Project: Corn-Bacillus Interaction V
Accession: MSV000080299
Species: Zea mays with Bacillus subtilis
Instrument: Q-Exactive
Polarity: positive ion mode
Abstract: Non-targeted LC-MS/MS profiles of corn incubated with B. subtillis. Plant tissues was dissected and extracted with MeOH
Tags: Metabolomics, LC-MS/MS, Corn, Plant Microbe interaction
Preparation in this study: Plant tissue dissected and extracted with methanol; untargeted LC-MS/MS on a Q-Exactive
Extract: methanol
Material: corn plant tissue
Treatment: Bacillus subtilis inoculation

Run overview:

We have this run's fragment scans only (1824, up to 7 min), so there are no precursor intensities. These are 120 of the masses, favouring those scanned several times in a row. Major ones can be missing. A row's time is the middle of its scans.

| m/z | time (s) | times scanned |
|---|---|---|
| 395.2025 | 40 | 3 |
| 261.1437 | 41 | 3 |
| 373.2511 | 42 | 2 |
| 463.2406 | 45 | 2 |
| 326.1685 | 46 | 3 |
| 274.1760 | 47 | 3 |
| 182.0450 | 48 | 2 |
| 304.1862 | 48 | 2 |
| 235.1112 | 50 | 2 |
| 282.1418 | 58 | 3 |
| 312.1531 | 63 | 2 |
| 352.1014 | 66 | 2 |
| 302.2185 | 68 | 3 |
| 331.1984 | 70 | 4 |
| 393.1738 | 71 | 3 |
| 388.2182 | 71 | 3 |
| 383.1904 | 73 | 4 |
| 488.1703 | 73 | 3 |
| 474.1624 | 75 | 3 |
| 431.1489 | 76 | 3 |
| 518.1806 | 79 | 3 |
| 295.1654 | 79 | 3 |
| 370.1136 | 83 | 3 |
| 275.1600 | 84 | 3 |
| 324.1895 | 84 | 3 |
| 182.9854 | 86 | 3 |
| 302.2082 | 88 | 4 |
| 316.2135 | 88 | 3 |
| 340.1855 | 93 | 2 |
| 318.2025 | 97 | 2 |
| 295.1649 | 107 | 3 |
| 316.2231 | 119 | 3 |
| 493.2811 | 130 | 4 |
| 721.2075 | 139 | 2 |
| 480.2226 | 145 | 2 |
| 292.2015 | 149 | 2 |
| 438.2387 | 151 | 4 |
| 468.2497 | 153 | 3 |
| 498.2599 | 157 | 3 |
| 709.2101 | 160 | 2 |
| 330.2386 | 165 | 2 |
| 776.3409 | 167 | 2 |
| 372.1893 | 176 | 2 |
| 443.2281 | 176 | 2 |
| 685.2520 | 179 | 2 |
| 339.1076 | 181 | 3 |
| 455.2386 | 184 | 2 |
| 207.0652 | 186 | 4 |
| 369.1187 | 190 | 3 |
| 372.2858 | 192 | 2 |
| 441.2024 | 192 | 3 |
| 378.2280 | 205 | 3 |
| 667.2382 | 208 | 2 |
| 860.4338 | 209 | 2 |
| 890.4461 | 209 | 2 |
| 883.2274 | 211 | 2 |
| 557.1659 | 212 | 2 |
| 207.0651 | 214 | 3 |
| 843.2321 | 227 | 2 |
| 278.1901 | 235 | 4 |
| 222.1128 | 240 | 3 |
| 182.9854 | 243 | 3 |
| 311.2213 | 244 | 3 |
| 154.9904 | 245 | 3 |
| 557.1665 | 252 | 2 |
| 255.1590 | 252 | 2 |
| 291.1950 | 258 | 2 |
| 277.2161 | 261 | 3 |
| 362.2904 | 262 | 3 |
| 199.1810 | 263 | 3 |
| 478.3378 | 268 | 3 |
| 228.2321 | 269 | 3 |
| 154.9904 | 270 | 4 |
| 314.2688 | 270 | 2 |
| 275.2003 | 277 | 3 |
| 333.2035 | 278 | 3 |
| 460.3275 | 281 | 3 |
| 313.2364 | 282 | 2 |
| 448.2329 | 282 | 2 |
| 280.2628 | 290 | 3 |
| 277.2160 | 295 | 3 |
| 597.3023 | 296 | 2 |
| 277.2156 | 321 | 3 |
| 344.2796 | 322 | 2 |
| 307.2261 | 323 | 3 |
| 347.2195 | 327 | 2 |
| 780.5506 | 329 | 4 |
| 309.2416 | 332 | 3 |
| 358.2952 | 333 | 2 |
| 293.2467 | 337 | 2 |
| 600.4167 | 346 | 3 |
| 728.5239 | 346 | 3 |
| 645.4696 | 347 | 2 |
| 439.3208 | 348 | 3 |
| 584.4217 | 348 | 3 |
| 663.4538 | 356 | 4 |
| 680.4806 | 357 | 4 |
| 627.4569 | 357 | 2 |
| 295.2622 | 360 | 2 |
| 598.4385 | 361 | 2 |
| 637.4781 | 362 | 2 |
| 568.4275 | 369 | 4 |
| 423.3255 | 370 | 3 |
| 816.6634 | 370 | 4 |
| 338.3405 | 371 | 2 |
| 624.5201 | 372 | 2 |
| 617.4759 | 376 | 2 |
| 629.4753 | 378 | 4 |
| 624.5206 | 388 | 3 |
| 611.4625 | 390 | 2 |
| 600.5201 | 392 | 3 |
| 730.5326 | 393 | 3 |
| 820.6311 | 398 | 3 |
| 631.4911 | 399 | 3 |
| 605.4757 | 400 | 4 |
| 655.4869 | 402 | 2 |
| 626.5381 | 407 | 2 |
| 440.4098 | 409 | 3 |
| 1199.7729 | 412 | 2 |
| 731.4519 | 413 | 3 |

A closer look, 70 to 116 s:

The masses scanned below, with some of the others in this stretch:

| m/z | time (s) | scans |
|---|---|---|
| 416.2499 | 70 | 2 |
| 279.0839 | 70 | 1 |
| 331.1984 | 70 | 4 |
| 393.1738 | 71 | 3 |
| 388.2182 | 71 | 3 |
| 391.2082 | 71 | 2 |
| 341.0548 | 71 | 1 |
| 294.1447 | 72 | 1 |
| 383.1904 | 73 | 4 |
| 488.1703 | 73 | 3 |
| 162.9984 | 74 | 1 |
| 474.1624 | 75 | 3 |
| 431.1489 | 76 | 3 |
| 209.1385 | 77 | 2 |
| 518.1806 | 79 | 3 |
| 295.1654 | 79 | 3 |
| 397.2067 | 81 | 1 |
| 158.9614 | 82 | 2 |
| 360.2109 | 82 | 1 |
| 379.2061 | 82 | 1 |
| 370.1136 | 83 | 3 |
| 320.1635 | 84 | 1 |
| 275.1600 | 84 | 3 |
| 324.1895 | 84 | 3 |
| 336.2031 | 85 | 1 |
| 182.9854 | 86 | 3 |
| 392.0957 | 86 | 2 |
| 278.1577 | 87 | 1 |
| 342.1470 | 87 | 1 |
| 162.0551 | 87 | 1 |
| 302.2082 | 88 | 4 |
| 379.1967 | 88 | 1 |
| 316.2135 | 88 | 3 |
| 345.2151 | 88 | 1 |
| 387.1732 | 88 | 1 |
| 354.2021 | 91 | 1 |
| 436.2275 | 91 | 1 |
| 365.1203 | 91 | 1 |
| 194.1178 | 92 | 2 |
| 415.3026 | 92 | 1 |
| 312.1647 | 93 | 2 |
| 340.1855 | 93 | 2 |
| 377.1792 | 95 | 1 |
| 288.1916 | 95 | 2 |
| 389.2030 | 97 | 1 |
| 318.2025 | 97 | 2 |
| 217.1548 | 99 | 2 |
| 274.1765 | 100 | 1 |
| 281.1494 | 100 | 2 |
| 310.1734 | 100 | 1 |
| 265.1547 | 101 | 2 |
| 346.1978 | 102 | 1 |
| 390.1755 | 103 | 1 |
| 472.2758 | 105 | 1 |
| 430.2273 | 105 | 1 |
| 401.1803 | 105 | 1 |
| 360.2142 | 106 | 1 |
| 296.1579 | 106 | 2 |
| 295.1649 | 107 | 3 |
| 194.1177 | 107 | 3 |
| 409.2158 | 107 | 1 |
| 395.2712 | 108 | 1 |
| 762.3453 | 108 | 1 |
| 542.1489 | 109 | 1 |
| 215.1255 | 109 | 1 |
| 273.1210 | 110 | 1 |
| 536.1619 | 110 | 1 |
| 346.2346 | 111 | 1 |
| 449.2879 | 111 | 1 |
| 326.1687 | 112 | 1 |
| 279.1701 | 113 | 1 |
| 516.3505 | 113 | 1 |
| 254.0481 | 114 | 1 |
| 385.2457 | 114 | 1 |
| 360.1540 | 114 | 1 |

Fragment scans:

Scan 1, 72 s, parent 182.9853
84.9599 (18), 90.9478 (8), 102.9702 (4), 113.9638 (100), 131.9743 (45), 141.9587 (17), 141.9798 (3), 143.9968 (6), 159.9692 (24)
Likely inorganic or metal-containing ion.

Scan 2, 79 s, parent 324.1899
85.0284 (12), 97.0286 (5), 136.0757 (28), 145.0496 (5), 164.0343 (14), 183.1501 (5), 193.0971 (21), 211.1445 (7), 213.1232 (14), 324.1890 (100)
Low-mass fragments fit 85.0284 C4H5O2+. No formula scored well. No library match.

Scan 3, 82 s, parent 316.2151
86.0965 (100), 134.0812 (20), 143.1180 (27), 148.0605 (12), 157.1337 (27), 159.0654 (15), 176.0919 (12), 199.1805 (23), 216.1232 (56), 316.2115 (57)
Low-mass fragments fit 86.0965 C5H12N+. Commonly read as 86.0965 (leucine or isoleucine immonium), though other structures fit. No formula scored well. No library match.

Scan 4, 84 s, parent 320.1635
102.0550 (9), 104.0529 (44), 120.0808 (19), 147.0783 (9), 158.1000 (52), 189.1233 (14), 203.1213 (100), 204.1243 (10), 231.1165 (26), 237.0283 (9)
[M+H]+ of C13H25N3O4S; a weak lead is Met-Val-Ala, CSCCC(N)C(=O)NC(C(=O)NC(C)C(=O)O)C(C)C or something close to it.
Ranked candidates for C13H25N3O4S [M+H]+:
Met-Val-Ala, CSCCC(N)C(=O)NC(C(=O)NC(C)C(=O)O)C(C)C 40%
something else 60%
Annotated peaks:
102.0550 C4H8NO2+
104.0529 C4H10NS+
120.0808 C8H10N+
158.1000 C8H16NS+
189.1233 C8H17N2O3+
203.1213 C9H19N2OS+
231.1165 C10H19N2O2S+

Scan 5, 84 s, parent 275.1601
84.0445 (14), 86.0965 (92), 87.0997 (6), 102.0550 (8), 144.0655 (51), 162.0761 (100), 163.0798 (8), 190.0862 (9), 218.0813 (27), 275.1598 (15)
Likely formula C12H22N2O5 ([M+H]+, ion C12H23N2O5+). Class: Carboxylic acids and derivatives.
Annotated peaks:
84.0445 C4H6NO+
86.0965 C5H12N+
102.0550 C4H8NO2+
144.0655 C6H10NO3+
162.0761 C6H12NO4+
190.0862 C11H12NO2+
275.1598 precursor

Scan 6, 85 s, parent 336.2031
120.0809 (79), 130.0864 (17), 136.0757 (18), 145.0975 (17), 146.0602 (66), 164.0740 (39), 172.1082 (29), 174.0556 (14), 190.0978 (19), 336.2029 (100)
Likely formula C16H25N5O3 ([M+H]+, ion C16H26N5O3+). A better scan would help confirm this.
Ranked candidates for C16H25N5O3 [M+H]+:
COC(=O)C(CCCNC(=N)N)NC(=O)C(N)Cc1ccccc1 (in silico) 8%
N=C(N)NCCCCC(NC(=O)C(N)Cc1ccccc1)C(=O)O (in silico) 3%
something else 89%
Annotated peaks:
120.0809 C8H10N+
130.0864 C6H12NO2+
136.0757 C8H10NO+
145.0975 C6H13N2O2+
146.0602 C9H8NO+
172.1082 C7H14N3O2+
174.0556 C10H8NO2+
190.0978 C10H12N3O+
336.2029 precursor

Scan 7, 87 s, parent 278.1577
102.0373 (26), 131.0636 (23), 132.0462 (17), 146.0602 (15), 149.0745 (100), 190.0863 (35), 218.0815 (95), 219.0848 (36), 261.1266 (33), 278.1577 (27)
No formula scored well. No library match.

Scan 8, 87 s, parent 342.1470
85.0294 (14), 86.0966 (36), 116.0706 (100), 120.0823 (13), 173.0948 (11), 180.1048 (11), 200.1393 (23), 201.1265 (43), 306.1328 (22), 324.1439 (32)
Appears at about the same time as scan 4, and the two masses fit one molecule, C13H25N3O4S, as [M+H]+ there and [M+Na]+ here. From this scan alone: Mass differences fit C2H8NO4P to 201.1265. Low-mass fragments fit 116.0706 C5H10NO2+, 86.0966 C5H12N+, 85.0294 C4H5O2+. Commonly read as 86.0966 (leucine or isoleucine immonium), though other structures fit. No formula scored well. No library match.

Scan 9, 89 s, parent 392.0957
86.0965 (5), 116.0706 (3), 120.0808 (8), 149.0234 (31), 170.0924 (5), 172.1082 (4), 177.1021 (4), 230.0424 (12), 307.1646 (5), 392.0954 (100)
Likely formula C16H19NO9 ([M+Na]+, ion C16H19NNaO9+). This ion alone may not settle the call.
Annotated peaks:
86.0965 C5H12N+
116.0706 C5H10NO2+
120.0808 C8H10N+
149.0234 C8H5O3+
230.0424 C10H9NNaO4+
392.0954 precursor

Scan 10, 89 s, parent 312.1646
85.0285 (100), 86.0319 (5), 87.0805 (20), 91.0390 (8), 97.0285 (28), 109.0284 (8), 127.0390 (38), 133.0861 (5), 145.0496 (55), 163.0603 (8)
Likely formula C12H22O8 ([M+NH4]+, ion C12H26NO8+).
Annotated peaks:
85.0285 C4H5O2+
87.0805 C5H11O+
91.0390 C3H7O3+
97.0285 C5H5O2+
109.0284 C6H5O2+
127.0390 C6H7O3+
133.0861 C6H13O3+
145.0496 C6H9O4+
163.0603 C6H11O5+

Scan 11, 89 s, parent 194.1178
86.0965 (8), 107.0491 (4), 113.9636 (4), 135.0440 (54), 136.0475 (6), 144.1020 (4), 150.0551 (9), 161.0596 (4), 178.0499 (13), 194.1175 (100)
Ion formula C11H16NO2+; adduct and structure open.
Annotated peaks:
86.0965 C5H12N+
107.0491 C7H7O+
135.0440 C8H7O2+
144.1020 C7H14NO2+
150.0551 C8H8NO2+
194.1175 precursor

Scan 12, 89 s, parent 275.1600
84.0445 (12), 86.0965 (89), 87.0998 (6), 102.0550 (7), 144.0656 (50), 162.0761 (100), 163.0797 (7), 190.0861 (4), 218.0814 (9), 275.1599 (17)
Likely formula C12H22N2O5 ([M+H]+, ion C12H23N2O5+).
Ranked candidates for C12H22N2O5 [M+H]+:
COC(=O)C(CCC(=O)O)NC(=O)C(N)CC(C)C (in silico) 11%
something else 89%
Annotated peaks:
84.0445 C4H6NO+
86.0965 C5H12N+
102.0550 C4H8NO2+
144.0656 C6H10NO3+
162.0761 C6H12NO4+
275.1599 precursor

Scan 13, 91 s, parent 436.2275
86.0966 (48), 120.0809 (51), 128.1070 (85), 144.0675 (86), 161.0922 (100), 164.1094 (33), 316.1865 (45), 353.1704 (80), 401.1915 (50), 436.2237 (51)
Mass differences fit H2O + NH3 to 401.1915. Low-mass fragments fit 120.0809 C8H10N+, 86.0966 C5H12N+. Commonly read as 120.0809 (phenylalanine immonium), 86.0966 (leucine or isoleucine immonium), though other structures fit. No formula scored well. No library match.

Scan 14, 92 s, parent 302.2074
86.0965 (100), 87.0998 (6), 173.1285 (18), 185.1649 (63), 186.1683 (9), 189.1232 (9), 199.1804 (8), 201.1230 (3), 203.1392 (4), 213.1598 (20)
Likely formula C14H27N3O4 ([M+H]+, ion C14H28N3O4+).
Annotated peaks:
86.0965 C5H12N+
173.1285 C8H17N2O2+
185.1649 C10H21N2O+
189.1232 C8H17N2O3+
199.1804 C11H23N2O+
203.1392 C9H19N2O3+
213.1598 C11H21N2O2+

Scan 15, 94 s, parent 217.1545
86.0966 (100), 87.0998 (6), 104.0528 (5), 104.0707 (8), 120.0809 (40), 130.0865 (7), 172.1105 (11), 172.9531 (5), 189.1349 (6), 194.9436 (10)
Likely formula C10H20N2O3 ([M+H]+, ion C10H21N2O3+). Class: Carboxylic acids and derivatives.
Annotated peaks:
86.0966 C5H12N+
104.0707 C4H10NO2+
120.0809 C8H10N+
130.0865 C6H12NO2+

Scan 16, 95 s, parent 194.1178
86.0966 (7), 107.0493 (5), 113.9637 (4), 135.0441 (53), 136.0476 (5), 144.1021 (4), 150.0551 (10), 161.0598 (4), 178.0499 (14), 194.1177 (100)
Ion formula C11H16NO2+; adduct and structure open.
Annotated peaks:
86.0966 C5H12N+
107.0493 C7H7O+
135.0441 C8H7O2+
144.1021 C7H14NO2+
150.0551 C8H8NO2+
194.1177 precursor

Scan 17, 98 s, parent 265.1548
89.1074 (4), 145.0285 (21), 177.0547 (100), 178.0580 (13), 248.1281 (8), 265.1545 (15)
[M+H]+, C14H20N2O3, COc1cc(C=CC(=O)NCCCCN)ccc1O, Feruloylputrescine [level 2]. Compound class: Cinnamic acids and derivatives.
Annotated peaks:
89.1074 C4H13N2+ (*NCCCCN)
145.0285 C9H5O2+
177.0547 C10H9O3+ feruloyl acylium
248.1281 C14H18NO3+
265.1545 precursor

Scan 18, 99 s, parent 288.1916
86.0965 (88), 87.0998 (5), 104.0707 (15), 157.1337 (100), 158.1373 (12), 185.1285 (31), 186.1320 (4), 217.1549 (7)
Likely formula C13H25N3O4 ([M+H]+, ion C13H26N3O4+). Class: Polypeptides.
Annotated peaks:
86.0965 C5H12N+
104.0707 C4H10NO2+
157.1337 C8H17N2O+
185.1285 C9H17N2O2+
217.1549 C10H21N2O3+

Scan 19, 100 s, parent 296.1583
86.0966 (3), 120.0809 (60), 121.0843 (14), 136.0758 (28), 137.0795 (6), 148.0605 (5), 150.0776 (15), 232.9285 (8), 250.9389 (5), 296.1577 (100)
Likely formula C12H23N3O4 ([M+Na]+, ion C12H23N3NaO4+). This ion alone may not settle the call.
Annotated peaks:
86.0966 C5H12N+
120.0809 C8H10N+
136.0758 C8H10NO+
148.0605 C5H10NO4+
296.1577 precursor

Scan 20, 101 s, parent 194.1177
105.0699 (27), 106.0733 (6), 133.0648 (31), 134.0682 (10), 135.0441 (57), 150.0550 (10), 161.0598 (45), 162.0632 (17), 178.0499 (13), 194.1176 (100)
Ion formula C11H16NO2+; adduct and structure open.
Annotated peaks:
105.0699 C8H9+
133.0648 C9H9O+
135.0441 C8H7O2+
150.0550 C8H8NO2+
194.1176 precursor

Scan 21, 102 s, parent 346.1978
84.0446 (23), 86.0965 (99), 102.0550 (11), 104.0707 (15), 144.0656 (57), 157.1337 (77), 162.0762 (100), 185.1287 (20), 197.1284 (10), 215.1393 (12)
Likely formula C15H27N3O6 ([M+H]+, ion C15H28N3O6+).
Annotated peaks:
84.0446 C4H6NO+
86.0965 C5H12N+
102.0550 C4H8NO2+
104.0707 C4H10NO2+
144.0656 C6H10NO3+
157.1337 C8H17N2O+
162.0762 C6H12NO4+
185.1287 C9H17N2O2+
197.1284 C10H17N2O2+
215.1393 C10H19N2O3+

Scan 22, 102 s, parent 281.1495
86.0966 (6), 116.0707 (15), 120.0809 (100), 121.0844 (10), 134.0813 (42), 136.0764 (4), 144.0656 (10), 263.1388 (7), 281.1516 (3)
Likely formula C14H20N2O4 ([M+H]+, ion C14H21N2O4+). Class: Carboxylic acids and derivatives.
Ranked candidates for C14H20N2O4 [M+H]+:
COC(=O)C(NC(=O)C(N)Cc1ccccc1)C(C)O (in silico) 21%
something else 79%
Annotated peaks:
86.0966 C5H12N+
116.0707 C5H10NO2+
120.0809 C8H10N+
134.0813 C5H12NO3+
144.0656 C6H10NO3+
263.1388 C14H19N2O3+
281.1516 precursor

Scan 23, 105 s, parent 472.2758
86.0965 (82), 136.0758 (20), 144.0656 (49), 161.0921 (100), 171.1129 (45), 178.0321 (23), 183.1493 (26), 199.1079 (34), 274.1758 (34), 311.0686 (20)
Low-mass fragments fit 144.0656 C6H10NO3+, 86.0965 C5H12N+. Commonly read as 86.0965 (leucine or isoleucine immonium), though other structures fit. No formula scored well. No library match.

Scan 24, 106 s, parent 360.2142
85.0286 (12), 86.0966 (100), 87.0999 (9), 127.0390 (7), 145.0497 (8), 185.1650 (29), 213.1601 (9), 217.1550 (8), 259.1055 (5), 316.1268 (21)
Best ion formula, uncertain: C16H30N3O6+. This spectrum alone may not be enough to confirm it.
Annotated peaks:
85.0286 C4H5O2+
86.0966 C5H12N+
127.0390 C6H7O3+
145.0497 C6H9O4+
185.1650 C10H21N2O+
213.1601 C11H21N2O2+
217.1550 C10H21N2O3+

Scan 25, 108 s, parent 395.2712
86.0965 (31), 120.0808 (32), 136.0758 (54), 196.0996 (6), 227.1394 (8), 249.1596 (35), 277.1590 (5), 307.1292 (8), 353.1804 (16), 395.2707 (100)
Low-mass fragments fit 120.0808 C8H10N+, 86.0965 C5H12N+. Commonly read as 120.0808 (phenylalanine immonium), 86.0965 (leucine or isoleucine immonium), though other structures fit. No formula scored well. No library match.

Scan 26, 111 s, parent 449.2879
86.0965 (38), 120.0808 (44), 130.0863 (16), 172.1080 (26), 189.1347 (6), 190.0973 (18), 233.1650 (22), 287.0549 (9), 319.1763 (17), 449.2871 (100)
Likely formula C22H36N6O4 ([M+H]+, ion C22H37N6O4+).
Annotated peaks:
86.0965 C5H12N+
120.0808 C8H10N+
130.0863 C6H12NO2+
172.1080 C7H14N3O2+
189.1347 C7H17N4O2+
190.0973 C10H12N3O+
233.1650 C14H21N2O+
319.1763 C16H23N4O3+
449.2871 precursor

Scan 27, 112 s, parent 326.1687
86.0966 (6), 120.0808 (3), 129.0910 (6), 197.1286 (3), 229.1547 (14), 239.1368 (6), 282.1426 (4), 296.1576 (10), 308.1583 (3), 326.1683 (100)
Likely formula C13H25N3O5 ([M+Na]+, ion C13H25N3NaO5+). Class: Polypeptides. This ion alone may not settle the call.
Annotated peaks:
86.0966 C5H12N+
120.0808 C8H10N+
129.0910 C7H13O2+
197.1286 C10H17N2O2+
229.1547 C11H21N2O3+
239.1368 C10H20N2NaO3+
282.1426 C11H21N3NaO4+
296.1576 C12H23N3NaO4+
308.1583 C13H23N3NaO4+
326.1683 precursor

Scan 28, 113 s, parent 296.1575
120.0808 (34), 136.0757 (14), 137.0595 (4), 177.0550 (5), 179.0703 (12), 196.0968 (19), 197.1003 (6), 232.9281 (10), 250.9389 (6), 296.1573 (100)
Likely formula C12H23N3O4 ([M+Na]+, ion C12H23N3NaO4+). Class: Carboxylic acids and derivatives. This ion alone may not settle the call.
Annotated peaks:
120.0808 C8H10N+
136.0757 C8H10NO+
137.0595 C8H9O2+
179.0703 C10H11O3+
196.0968 C10H14NO3+
296.1573 precursor

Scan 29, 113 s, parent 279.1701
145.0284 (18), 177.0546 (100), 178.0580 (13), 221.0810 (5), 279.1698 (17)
Best ion formula, uncertain: C15H23N2O3+.
Annotated peaks:
145.0284 C9H5O2+
177.0546 C10H9O3+
279.1698 precursor

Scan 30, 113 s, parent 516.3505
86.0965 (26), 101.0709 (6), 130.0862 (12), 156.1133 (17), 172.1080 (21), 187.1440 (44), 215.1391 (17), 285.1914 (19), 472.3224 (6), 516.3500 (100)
Likely formula C23H45N7O6 ([M+H]+, ion C23H46N7O6+).
Annotated peaks:
86.0965 C5H12N+
101.0709 C4H9N2O+
130.0862 C6H12NO2+
156.1133 C7H14N3O+
172.1080 C7H14N3O2+
187.1440 C9H19N2O2+
215.1391 C10H19N2O3+
285.1914 C13H25N4O3+
472.3224 C21H42N7O5+
516.3500 precursor

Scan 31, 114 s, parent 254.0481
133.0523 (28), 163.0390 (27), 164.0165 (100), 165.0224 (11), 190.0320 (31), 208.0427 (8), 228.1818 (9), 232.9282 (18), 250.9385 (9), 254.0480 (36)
Likely formula C11H11NO4S ([M+H]+, ion C11H12NO4S+). Class: Indoles and derivatives.
Annotated peaks:
133.0523 C8H7NO+•
163.0390 C9H7O3+
164.0165 C8H6NOS+
190.0320 C10H8NOS+
208.0427 C10H10NO2S+
254.0480 precursor

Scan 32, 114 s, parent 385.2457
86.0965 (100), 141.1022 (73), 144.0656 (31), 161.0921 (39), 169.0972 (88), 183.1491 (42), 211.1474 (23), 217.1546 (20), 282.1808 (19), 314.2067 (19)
Likely formula C18H32N4O5 ([M+H]+, ion C18H33N4O5+). A better scan would help confirm this.
Ranked candidates for C18H32N4O5 [M+H]+:
CC(C)CC(NC(=O)C1CCCN1C(=O)C(N)C(C)C)C(=O)NCC(=O)O (in silico) 11%
CCC(C)C(NC(=O)C1CCCN1C(=O)C(N)C(C)C)C(=O)NCC(=O)O (in silico) 3%
something else 86%
Annotated peaks:
86.0965 C5H12N+
141.1022 C7H13N2O+
144.0656 C6H10NO3+
161.0921 C6H13N2O3+
169.0972 C8H13N2O2+
183.1491 C10H19N2O+
211.1474 C16H19+
217.1546 C10H21N2O3+
282.1808 C14H24N3O3+
314.2067 C15H28N3O4+

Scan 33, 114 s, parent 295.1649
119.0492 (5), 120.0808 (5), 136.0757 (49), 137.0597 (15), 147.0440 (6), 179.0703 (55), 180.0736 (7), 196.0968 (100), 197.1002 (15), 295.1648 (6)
Likely formula C15H22N2O4 ([M+H]+, ion C15H23N2O4+). Class: Carboxylic acids and derivatives.
Ranked candidates for C15H22N2O4 [M+H]+:
COC(=O)C(Cc1ccc(O)cc1)NC(=O)C(N)C(C)C 18%
something else 82%
Annotated peaks:
119.0492 C8H7O+
120.0808 C8H10N+
136.0757 C8H10NO+
137.0597 C8H9O2+
147.0440 C9H7O2+
179.0703 C10H11O3+
196.0968 C10H14NO3+
295.1648 precursor

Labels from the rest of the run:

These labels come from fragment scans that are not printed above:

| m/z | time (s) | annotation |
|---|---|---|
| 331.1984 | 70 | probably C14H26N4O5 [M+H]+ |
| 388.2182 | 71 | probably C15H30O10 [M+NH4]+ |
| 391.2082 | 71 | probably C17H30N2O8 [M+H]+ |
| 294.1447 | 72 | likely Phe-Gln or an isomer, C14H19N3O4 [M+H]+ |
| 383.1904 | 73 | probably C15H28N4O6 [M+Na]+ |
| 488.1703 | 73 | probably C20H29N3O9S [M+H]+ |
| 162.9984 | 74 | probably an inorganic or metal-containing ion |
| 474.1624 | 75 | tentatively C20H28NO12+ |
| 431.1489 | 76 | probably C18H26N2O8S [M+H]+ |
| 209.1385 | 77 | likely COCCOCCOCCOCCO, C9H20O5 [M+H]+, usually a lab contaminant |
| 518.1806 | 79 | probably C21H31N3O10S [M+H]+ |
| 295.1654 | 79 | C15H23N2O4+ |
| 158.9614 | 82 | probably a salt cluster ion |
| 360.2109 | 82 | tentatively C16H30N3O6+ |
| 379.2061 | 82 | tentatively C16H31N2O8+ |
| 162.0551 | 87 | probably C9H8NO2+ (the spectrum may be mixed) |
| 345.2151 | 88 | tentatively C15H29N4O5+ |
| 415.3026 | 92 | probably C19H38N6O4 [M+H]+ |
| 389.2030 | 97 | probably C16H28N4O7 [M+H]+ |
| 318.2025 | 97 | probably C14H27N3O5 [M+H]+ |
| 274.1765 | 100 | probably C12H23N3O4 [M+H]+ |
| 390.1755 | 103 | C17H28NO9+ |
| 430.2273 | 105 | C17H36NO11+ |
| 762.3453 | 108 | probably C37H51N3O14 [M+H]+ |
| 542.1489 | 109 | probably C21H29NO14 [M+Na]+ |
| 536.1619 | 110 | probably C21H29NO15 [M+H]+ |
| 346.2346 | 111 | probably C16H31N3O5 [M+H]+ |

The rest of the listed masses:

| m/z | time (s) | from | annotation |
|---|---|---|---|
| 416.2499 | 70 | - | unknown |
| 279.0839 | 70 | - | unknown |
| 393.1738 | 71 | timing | probably [M+Na]+ of the molecule that gives 388.2182 (C15H30O10) |
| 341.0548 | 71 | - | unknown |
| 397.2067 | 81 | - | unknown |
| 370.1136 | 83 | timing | probably [M+H]+ of the molecule that gives 392.0957 (C16H19NO9) |
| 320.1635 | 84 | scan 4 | tentatively Met-Val-Ala or an isomer, C13H25N3O4S [M+H]+ |
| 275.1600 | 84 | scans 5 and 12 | probably C12H22N2O5 [M+H]+ |
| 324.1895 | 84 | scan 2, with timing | probably [M+Na]+ of the molecule that gives 302.2082 (C14H27N3O4) |
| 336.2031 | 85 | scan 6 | probably C16H25N5O3 [M+H]+ |
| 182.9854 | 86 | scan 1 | probably an inorganic or metal-containing ion |
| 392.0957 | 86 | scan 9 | probably C16H19NO9 [M+Na]+ |
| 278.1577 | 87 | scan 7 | unknown |
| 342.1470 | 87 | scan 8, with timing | probably [M+Na]+ of the molecule that gives 320.1635 (tentatively Met-Val-Ala or an isomer) |
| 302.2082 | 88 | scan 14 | probably C14H27N3O4 [M+H]+ |
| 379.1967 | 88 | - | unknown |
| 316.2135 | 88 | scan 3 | unknown |
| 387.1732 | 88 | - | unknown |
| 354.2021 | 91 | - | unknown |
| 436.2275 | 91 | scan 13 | unknown |
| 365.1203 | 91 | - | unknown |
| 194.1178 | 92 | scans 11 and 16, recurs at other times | C11H16NO2+ (perhaps background, or a peak's tail) |
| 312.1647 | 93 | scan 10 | probably C12H22O8 [M+NH4]+ |
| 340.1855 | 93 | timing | probably [M+Na]+ of the molecule that gives 318.2025 (C14H27N3O5) |
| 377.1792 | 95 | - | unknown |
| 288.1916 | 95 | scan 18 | probably C13H25N3O4 [M+H]+ |
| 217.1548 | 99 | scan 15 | probably C10H20N2O3 [M+H]+ |
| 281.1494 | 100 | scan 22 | probably C14H20N2O4 [M+H]+ |
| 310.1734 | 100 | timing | probably [M+Na]+ of the molecule that gives 288.1916 (C13H25N3O4) |
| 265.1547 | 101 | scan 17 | putatively Feruloylputrescine, C14H20N2O3 [M+H]+ |
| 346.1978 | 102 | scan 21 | probably C15H27N3O6 [M+H]+ |
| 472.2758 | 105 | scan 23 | unknown |
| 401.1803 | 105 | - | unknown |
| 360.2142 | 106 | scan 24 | tentatively C16H30N3O6+ |
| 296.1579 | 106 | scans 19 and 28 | probably C12H23N3O4 [M+Na]+ |
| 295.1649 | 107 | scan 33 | probably C15H22N2O4 [M+H]+ |
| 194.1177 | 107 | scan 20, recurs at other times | C11H16NO2+ (perhaps background, or a peak's tail) |
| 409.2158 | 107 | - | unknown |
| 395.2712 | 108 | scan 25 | unknown |
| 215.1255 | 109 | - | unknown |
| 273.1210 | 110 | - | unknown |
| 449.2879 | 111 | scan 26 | probably C22H36N6O4 [M+H]+ |
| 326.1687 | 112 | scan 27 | probably C13H25N3O5 [M+Na]+ |
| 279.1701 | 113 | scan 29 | tentatively C15H23N2O3+ |
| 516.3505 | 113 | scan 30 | probably C23H45N7O6 [M+H]+ |
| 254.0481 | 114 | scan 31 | probably C11H11NO4S [M+H]+ |
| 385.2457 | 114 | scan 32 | probably C18H32N4O5 [M+H]+ |
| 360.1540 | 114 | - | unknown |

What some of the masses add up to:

- At 71 s, 2 masses probably come from one molecule, C15H30O10: 388.2182 [M+NH4]+ and 393.1738 [M+Na]+.
- At 84 s, 2 masses probably come from one molecule, tentatively Met-Val-Ala or an isomer (C13H25N3O4S): 320.1635 [M+H]+ and 342.1470 [M+Na]+.
- At 86 s, 2 masses probably come from one molecule, C16H19NO9: 392.0957 [M+Na]+ and 370.1136 [M+H]+.
- At 88 s, 2 masses probably come from one molecule, C14H27N3O4: 302.2082 [M+H]+ and 324.1895 [M+Na]+.
- At 95 s, 2 masses probably come from one molecule, C13H25N3O4: 288.1916 [M+H]+ and 310.1734 [M+Na]+.
- At 97 s, 2 masses probably come from one molecule, C14H27N3O5: 318.2025 [M+H]+ and 340.1855 [M+Na]+.